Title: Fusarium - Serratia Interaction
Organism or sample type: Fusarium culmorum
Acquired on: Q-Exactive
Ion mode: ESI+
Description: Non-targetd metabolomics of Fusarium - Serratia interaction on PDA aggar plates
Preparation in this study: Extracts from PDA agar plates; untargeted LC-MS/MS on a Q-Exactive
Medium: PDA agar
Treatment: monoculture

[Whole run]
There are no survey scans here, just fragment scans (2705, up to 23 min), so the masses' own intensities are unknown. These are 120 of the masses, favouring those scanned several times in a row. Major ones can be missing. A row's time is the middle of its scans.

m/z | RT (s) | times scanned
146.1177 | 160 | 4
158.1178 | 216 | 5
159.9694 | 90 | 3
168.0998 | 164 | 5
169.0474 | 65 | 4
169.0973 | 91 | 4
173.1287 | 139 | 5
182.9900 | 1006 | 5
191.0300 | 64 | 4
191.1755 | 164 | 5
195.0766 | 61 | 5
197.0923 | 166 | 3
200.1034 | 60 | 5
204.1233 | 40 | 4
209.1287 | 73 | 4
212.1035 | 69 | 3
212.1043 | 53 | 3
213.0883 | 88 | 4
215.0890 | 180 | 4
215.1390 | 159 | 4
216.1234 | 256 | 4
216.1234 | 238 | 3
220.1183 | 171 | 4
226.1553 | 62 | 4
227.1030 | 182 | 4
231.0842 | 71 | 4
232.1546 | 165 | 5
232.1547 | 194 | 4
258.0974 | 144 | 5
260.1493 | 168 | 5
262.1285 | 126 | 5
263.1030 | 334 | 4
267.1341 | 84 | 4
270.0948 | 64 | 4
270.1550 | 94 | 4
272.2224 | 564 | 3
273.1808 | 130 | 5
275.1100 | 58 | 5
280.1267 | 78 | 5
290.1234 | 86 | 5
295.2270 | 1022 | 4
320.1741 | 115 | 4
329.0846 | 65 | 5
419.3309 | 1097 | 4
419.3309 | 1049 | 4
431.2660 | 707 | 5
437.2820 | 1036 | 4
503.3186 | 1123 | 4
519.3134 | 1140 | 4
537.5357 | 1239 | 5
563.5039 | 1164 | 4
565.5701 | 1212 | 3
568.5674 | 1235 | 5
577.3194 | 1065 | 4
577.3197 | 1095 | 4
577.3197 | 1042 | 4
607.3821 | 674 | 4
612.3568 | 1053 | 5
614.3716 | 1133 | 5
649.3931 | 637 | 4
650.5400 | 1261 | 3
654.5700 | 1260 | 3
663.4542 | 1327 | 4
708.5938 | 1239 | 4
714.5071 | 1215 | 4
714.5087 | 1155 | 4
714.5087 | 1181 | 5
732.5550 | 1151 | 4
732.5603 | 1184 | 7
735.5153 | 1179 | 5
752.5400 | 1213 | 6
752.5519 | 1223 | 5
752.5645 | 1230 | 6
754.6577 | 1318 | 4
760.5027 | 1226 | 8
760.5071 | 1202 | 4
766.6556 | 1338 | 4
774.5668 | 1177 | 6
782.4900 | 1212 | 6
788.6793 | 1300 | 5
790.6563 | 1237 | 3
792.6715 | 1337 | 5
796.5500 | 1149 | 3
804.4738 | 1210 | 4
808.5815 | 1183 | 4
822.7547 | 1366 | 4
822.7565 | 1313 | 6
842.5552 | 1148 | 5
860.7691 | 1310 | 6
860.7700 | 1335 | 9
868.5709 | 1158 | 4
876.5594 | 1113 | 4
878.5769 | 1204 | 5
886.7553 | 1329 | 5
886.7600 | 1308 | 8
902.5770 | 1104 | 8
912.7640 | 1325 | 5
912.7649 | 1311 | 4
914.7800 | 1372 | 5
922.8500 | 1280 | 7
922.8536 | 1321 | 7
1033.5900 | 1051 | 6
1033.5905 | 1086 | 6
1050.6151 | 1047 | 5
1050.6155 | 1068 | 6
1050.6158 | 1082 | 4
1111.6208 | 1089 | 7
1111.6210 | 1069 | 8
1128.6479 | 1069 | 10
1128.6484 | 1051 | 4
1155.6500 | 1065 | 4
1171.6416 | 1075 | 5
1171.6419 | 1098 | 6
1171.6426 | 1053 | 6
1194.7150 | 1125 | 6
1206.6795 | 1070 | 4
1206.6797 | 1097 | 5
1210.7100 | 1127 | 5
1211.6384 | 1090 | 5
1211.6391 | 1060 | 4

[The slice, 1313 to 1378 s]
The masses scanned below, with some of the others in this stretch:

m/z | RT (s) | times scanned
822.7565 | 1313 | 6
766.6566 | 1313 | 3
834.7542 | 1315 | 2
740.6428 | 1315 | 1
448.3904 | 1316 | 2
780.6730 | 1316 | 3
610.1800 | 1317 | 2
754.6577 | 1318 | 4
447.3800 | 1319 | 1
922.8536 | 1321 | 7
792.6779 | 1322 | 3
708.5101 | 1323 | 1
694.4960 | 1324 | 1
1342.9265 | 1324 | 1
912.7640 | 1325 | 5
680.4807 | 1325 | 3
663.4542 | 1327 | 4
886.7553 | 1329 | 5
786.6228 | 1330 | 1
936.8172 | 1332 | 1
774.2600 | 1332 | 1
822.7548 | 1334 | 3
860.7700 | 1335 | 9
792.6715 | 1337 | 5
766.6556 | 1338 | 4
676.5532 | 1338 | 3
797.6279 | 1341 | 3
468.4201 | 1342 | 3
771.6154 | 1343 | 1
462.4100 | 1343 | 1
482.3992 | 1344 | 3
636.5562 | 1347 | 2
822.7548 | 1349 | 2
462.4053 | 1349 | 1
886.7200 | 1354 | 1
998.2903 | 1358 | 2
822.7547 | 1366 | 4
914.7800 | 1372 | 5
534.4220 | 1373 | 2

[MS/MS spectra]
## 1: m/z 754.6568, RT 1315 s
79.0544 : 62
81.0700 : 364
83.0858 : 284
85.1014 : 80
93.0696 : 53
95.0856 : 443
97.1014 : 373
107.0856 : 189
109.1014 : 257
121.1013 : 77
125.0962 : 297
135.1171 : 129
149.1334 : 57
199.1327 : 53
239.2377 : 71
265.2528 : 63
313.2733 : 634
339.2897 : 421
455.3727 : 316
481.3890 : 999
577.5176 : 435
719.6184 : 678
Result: Ion formula probably C45H88NO7+.

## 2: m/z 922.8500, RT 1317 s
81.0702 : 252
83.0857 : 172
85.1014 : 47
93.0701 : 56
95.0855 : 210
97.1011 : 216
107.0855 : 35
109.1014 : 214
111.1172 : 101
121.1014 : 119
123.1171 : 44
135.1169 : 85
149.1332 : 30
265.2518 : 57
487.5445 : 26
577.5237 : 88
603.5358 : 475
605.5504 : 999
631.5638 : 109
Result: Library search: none. No formula scored well. Low-mass fragments fit 109.1014 C8H13+, 97.1011 C7H13+, 95.0855 C7H11+, 83.0857 C6H11+, 81.0702 C6H9+.

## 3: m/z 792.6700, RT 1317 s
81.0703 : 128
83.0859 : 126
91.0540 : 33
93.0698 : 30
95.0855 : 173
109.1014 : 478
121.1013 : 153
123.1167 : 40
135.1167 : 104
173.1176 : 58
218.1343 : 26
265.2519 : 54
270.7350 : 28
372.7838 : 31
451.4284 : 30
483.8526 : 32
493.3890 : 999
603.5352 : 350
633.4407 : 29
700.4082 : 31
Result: C48H90NO7+; most likely C48H86O7 as [M+NH4]+. No structure assigned.

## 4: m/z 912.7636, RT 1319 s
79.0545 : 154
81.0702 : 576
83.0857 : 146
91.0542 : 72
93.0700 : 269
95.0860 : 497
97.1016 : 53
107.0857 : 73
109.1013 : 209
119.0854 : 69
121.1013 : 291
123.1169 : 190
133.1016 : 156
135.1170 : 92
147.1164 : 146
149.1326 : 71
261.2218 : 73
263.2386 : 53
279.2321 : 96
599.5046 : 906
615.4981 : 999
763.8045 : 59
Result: Ion formula probably C57H102NO7+.

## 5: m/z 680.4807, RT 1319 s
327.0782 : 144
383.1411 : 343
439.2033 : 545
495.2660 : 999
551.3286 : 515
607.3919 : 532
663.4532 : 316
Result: [M+NH4]+ of C42H63O4P, probably Tris(2,4-di-tert-butylphenyl)phosphate, CC(C)(C)c1ccc(OP(=O)(Oc2ccc(C(C)(C)C)cc2C(C)(C)C)Oc2ccc(C(C)(C)C)cc2C(C)(C)C)c(C(C)(C)C)c1. Likely class: Organic phosphoric acids and derivatives.
Possible structures for C42H63O4P [M+NH4]+ (probability):
- Tris(2,4-di-tert-butylphenyl)phosphate, CC(C)(C)c1ccc(OP(=O)(Oc2ccc(C(C)(C)C)cc2C(C)(C)C)Oc2ccc(C(C)(C)C)cc2C(C)(C)C)c(C(C)(C)C)c1 0.84
- other 0.16

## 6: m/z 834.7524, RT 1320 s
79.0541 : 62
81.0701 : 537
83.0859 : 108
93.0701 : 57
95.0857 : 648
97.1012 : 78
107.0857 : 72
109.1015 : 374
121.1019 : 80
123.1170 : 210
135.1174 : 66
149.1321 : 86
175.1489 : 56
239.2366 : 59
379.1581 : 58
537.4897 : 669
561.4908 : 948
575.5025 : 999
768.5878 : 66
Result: Level 3: TG 49:2 | C52H96O6 | [M+NH4]+. Only the total of carbons and double bonds is known.

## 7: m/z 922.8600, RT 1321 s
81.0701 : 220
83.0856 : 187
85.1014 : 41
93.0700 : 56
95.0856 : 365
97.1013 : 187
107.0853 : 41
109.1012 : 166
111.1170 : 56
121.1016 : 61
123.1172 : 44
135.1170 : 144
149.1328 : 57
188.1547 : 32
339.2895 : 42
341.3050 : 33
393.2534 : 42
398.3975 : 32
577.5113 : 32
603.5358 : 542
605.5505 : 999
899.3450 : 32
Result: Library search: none. No formula scored well. Low-mass fragments fit 109.1012 C8H13+, 97.1013 C7H13+, 95.0856 C7H11+, 83.0856 C6H11+, 81.0701 C6H9+.

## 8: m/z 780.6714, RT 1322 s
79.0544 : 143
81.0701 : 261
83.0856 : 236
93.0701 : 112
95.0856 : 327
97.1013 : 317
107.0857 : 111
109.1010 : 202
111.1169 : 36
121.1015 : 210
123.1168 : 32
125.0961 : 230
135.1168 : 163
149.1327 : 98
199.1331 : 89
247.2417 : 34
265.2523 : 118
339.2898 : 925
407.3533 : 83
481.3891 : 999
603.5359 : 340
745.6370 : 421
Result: C47H90NO7+; most likely C47H86O7 as [M+NH4]+. No structure assigned. Likely class: Glycerolipids.

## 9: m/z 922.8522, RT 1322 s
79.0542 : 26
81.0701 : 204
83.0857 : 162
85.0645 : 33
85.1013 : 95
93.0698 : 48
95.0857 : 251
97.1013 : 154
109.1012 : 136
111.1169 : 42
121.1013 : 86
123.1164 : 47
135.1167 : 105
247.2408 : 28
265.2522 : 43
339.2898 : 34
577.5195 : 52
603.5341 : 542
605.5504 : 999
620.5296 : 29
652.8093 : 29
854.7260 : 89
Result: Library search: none. No formula scored well. Low-mass fragments fit 109.1012 C8H13+, 97.1013 C7H13+, 95.0857 C7H11+, 83.0857 C6H11+, 81.0701 C6H9+.

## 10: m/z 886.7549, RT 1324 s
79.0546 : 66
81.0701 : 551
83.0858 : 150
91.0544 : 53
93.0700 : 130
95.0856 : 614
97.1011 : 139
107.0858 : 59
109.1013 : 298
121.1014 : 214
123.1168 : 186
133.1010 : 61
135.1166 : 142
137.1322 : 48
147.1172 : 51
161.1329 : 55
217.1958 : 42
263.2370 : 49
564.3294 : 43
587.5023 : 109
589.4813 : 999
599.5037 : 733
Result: Ion formula probably C55H100NO7+. Another ion of the same compound would help confirm this.

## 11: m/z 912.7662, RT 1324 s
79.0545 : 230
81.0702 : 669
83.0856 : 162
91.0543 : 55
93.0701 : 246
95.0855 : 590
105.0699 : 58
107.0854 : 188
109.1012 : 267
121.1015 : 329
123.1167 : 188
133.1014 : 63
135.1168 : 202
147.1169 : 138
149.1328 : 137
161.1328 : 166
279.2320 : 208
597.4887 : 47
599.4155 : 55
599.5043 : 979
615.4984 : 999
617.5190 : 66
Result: Ion formula probably C57H102NO7+.

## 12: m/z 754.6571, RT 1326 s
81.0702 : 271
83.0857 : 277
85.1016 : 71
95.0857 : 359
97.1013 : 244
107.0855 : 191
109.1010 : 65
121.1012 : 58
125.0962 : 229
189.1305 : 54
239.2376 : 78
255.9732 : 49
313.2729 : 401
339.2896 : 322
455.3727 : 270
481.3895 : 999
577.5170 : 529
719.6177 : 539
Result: Ion formula probably C45H88NO7+.

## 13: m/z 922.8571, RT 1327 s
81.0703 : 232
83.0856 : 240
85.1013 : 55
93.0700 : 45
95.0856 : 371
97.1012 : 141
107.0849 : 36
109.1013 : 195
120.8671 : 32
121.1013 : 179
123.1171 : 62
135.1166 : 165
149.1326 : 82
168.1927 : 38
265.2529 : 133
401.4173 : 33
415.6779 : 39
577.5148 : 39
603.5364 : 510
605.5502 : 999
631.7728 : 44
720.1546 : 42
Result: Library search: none. No formula scored well. Low-mass fragments fit 121.1013 C9H13+, 109.1013 C8H13+, 95.0856 C7H11+, 83.0856 C6H11+, 81.0703 C6H9+.

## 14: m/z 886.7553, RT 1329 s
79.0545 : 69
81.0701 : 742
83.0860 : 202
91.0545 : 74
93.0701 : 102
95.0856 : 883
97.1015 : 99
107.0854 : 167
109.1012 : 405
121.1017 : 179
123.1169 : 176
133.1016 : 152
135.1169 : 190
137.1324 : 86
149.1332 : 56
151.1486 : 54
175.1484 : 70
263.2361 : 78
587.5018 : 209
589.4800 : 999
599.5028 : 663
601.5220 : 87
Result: Ion formula probably C55H100NO7+.

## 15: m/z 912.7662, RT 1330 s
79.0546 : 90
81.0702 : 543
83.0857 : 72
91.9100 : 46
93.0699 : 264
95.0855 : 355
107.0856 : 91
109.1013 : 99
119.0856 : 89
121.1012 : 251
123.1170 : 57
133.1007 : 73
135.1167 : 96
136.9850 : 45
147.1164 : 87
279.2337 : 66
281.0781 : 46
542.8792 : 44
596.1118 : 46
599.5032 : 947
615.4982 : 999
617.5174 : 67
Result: Ion formula probably C57H102NO7+.

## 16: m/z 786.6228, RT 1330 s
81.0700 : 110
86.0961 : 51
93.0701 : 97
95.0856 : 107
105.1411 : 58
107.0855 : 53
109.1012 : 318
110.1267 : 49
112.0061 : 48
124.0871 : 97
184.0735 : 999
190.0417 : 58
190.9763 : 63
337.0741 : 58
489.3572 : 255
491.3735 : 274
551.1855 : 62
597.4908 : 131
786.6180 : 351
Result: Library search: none. No formula scored well. Low-mass fragments fit 109.1012 C8H13+, 107.0855 C8H11+, 95.0856 C7H11+, 93.0701 C7H9+, 81.0700 C6H9+.

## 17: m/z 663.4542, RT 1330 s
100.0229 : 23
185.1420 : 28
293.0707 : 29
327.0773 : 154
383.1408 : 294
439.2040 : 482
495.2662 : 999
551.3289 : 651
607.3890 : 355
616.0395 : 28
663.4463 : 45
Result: Elutes with scan 5, and together they fit one molecule, C42H63O4P, as [M+NH4]+ there and [M+H]+ here. [M+H]+ of Tris(2,4-di-tert-butylphenyl)phosphate (C42H63O4P); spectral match. C(C)(C)(C)c1ccc(OP(=O)(Oc2ccc(C(C)(C)C)cc2C(C)(C)C)Oc2ccc(C(C)(C)C)cc2C(C)(C)C)c(C(C)(C)C)c1. Class: Organic acids and derivatives > Organic phosphoric acids and derivatives.

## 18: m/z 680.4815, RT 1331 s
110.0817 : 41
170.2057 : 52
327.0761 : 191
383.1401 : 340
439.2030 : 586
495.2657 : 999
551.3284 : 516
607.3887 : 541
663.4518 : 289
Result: [M+NH4]+ of C42H63O4P, probably Tris(2,4-di-tert-butylphenyl)phosphate, CC(C)(C)c1ccc(OP(=O)(Oc2ccc(C(C)(C)C)cc2C(C)(C)C)Oc2ccc(C(C)(C)C)cc2C(C)(C)C)c(C(C)(C)C)c1. Likely class: Organic phosphoric acids and derivatives.
Possible structures for C42H63O4P [M+NH4]+ (probability):
- Tris(2,4-di-tert-butylphenyl)phosphate, CC(C)(C)c1ccc(OP(=O)(Oc2ccc(C(C)(C)C)cc2C(C)(C)C)Oc2ccc(C(C)(C)C)cc2C(C)(C)C)c(C(C)(C)C)c1 0.84
- other 0.16

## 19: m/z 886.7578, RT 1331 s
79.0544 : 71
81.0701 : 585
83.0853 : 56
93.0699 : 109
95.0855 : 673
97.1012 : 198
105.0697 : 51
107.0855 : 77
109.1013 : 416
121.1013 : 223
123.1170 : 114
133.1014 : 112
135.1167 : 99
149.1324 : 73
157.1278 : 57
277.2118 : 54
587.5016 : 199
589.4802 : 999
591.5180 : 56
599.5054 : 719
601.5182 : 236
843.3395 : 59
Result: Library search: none. No formula scored well. Low-mass fragments fit 121.1013 C9H13+, 109.1013 C8H13+, 97.1012 C7H13+, 95.0855 C7H11+, 81.0701 C6H9+.

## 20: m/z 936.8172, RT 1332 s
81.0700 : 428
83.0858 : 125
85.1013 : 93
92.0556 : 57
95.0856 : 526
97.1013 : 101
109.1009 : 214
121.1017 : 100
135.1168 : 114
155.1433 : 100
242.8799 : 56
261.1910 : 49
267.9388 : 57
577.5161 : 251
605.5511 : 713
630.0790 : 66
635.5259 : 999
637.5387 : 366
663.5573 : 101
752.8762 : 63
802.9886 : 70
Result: C57H108NO8+; most likely C57H104O8 as [M+NH4]+. No structure assigned. The selected precursor is its M+2 isotope peak.

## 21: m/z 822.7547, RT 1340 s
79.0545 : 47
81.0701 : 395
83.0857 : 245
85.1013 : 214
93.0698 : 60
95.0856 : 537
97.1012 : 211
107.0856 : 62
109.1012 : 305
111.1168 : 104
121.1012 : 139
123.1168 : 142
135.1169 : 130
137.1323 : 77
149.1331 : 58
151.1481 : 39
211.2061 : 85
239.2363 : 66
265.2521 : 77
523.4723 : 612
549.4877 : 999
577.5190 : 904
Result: triacylglycerol; TG 48:1; C51H96O6; [M+NH4]+. Only the total of carbons and double bonds is known.

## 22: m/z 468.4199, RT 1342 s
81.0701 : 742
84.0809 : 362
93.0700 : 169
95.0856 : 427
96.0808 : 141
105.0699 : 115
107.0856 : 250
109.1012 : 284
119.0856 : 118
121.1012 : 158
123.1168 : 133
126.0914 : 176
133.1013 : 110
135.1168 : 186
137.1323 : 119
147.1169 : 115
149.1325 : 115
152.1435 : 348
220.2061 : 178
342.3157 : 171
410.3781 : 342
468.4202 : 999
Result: C32H54NO+; most likely C32H53NO as [M+H]+. No structure assigned. Likely class: Prenol lipids.

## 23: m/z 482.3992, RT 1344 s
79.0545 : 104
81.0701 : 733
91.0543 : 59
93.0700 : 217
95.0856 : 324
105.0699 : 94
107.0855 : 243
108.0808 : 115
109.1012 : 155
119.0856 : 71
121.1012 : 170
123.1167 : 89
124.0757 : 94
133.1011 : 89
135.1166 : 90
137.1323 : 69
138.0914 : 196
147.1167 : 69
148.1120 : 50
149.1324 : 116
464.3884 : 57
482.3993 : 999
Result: C32H52NO2+; most likely C32H51NO2 as [M+H]+. No structure assigned.

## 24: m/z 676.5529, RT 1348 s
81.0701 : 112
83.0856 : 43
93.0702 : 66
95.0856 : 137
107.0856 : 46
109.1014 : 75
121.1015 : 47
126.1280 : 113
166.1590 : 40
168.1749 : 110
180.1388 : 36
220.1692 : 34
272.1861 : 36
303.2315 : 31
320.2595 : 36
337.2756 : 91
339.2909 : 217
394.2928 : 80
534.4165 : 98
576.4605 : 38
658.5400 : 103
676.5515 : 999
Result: Ion formula C41H74NO6+; adduct and structure open.

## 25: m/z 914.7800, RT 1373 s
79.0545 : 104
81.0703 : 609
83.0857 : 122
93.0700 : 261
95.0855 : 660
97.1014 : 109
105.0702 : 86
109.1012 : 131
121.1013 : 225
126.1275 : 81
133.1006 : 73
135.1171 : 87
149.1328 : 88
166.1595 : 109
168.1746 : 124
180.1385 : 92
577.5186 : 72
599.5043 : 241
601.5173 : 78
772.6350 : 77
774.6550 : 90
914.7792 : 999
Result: Ion formula probably C57H104NO7+.

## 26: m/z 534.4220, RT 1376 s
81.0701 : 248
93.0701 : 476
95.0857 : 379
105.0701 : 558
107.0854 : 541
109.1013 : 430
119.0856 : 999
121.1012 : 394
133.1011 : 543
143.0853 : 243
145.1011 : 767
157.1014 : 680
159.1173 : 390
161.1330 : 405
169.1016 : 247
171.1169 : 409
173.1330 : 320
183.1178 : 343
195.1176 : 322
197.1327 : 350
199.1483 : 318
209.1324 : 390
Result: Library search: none. No formula scored well. Low-mass fragments fit 157.1014 C12H13+, 145.1011 C11H13+, 133.1011 C10H13+, 119.0856 C9H11+, 105.0701 C8H9+.

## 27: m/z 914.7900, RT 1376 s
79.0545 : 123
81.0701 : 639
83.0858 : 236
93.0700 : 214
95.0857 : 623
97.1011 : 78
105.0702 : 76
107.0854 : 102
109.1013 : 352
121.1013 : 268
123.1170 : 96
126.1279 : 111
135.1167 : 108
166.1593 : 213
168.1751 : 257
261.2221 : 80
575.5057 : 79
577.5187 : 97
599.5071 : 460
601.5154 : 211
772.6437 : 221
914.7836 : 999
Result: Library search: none. No formula scored well. Low-mass fragments fit 168.1751 C11H22N+, 121.1013 C9H13+, 109.1013 C8H13+, 95.0857 C7H11+, 81.0701 C6H9+.

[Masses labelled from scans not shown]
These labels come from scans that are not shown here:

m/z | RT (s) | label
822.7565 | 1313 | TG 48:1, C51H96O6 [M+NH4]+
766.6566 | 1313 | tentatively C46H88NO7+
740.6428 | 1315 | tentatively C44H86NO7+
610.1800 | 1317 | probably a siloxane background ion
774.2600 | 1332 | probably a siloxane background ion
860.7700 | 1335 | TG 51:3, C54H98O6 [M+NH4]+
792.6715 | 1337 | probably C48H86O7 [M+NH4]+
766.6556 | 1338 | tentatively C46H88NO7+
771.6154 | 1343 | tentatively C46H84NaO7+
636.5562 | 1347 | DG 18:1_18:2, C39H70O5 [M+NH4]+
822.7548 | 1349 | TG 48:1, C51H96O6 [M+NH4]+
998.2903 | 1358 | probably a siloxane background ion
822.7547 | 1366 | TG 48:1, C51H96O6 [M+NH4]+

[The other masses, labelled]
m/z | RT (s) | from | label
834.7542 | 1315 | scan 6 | TG 49:2, C52H96O6 [M+NH4]+
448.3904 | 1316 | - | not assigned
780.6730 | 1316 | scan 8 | probably C47H86O7 [M+NH4]+
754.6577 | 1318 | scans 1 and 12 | tentatively C45H88NO7+
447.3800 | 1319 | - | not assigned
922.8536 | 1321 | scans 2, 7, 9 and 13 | not assigned
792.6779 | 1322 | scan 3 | probably C48H86O7 [M+NH4]+
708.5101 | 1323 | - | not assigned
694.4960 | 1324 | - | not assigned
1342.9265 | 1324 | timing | probably [2M+NH4]+ of the molecule that gives 663.4542 (putatively Tris(2,4-di-tert-butylphenyl)phosphate), usually a lab contaminant
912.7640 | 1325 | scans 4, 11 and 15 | tentatively C57H102NO7+
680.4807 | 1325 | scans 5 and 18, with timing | probably [M+NH4]+ of the molecule that gives 663.4542 (putatively Tris(2,4-di-tert-butylphenyl)phosphate), usually a lab contaminant
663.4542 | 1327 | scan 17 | putatively Tris(2,4-di-tert-butylphenyl)phosphate, C42H63O4P [M+H]+, usually a lab contaminant
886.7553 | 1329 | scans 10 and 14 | tentatively C55H100NO7+
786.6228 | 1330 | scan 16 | not assigned
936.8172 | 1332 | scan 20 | perhaps an isotope peak of C57H108NO8+
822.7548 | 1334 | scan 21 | TG 48:1, C51H96O6 [M+NH4]+
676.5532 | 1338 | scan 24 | C41H74NO6+
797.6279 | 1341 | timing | probably [M+Na]+ of the molecule that gives 792.6715 (C48H86O7)
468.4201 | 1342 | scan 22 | probably C32H53NO [M+H]+
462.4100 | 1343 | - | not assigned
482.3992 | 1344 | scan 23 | probably C32H51NO2 [M+H]+
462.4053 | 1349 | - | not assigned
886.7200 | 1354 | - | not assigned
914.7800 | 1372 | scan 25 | tentatively C57H104NO7+
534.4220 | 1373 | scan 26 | not assigned

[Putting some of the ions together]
- At 1327 s, 3 masses probably come from one molecule, putatively Tris(2,4-di-tert-butylphenyl)phosphate (C42H63O4P), usually a lab contaminant: 663.4542 [M+H]+, 680.4807 [M+NH4]+ and 1342.9265 [2M+NH4]+.
- At 1337 s, 2 masses probably come from one molecule, C48H86O7: 792.6715 [M+NH4]+ and 797.6279 [M+Na]+.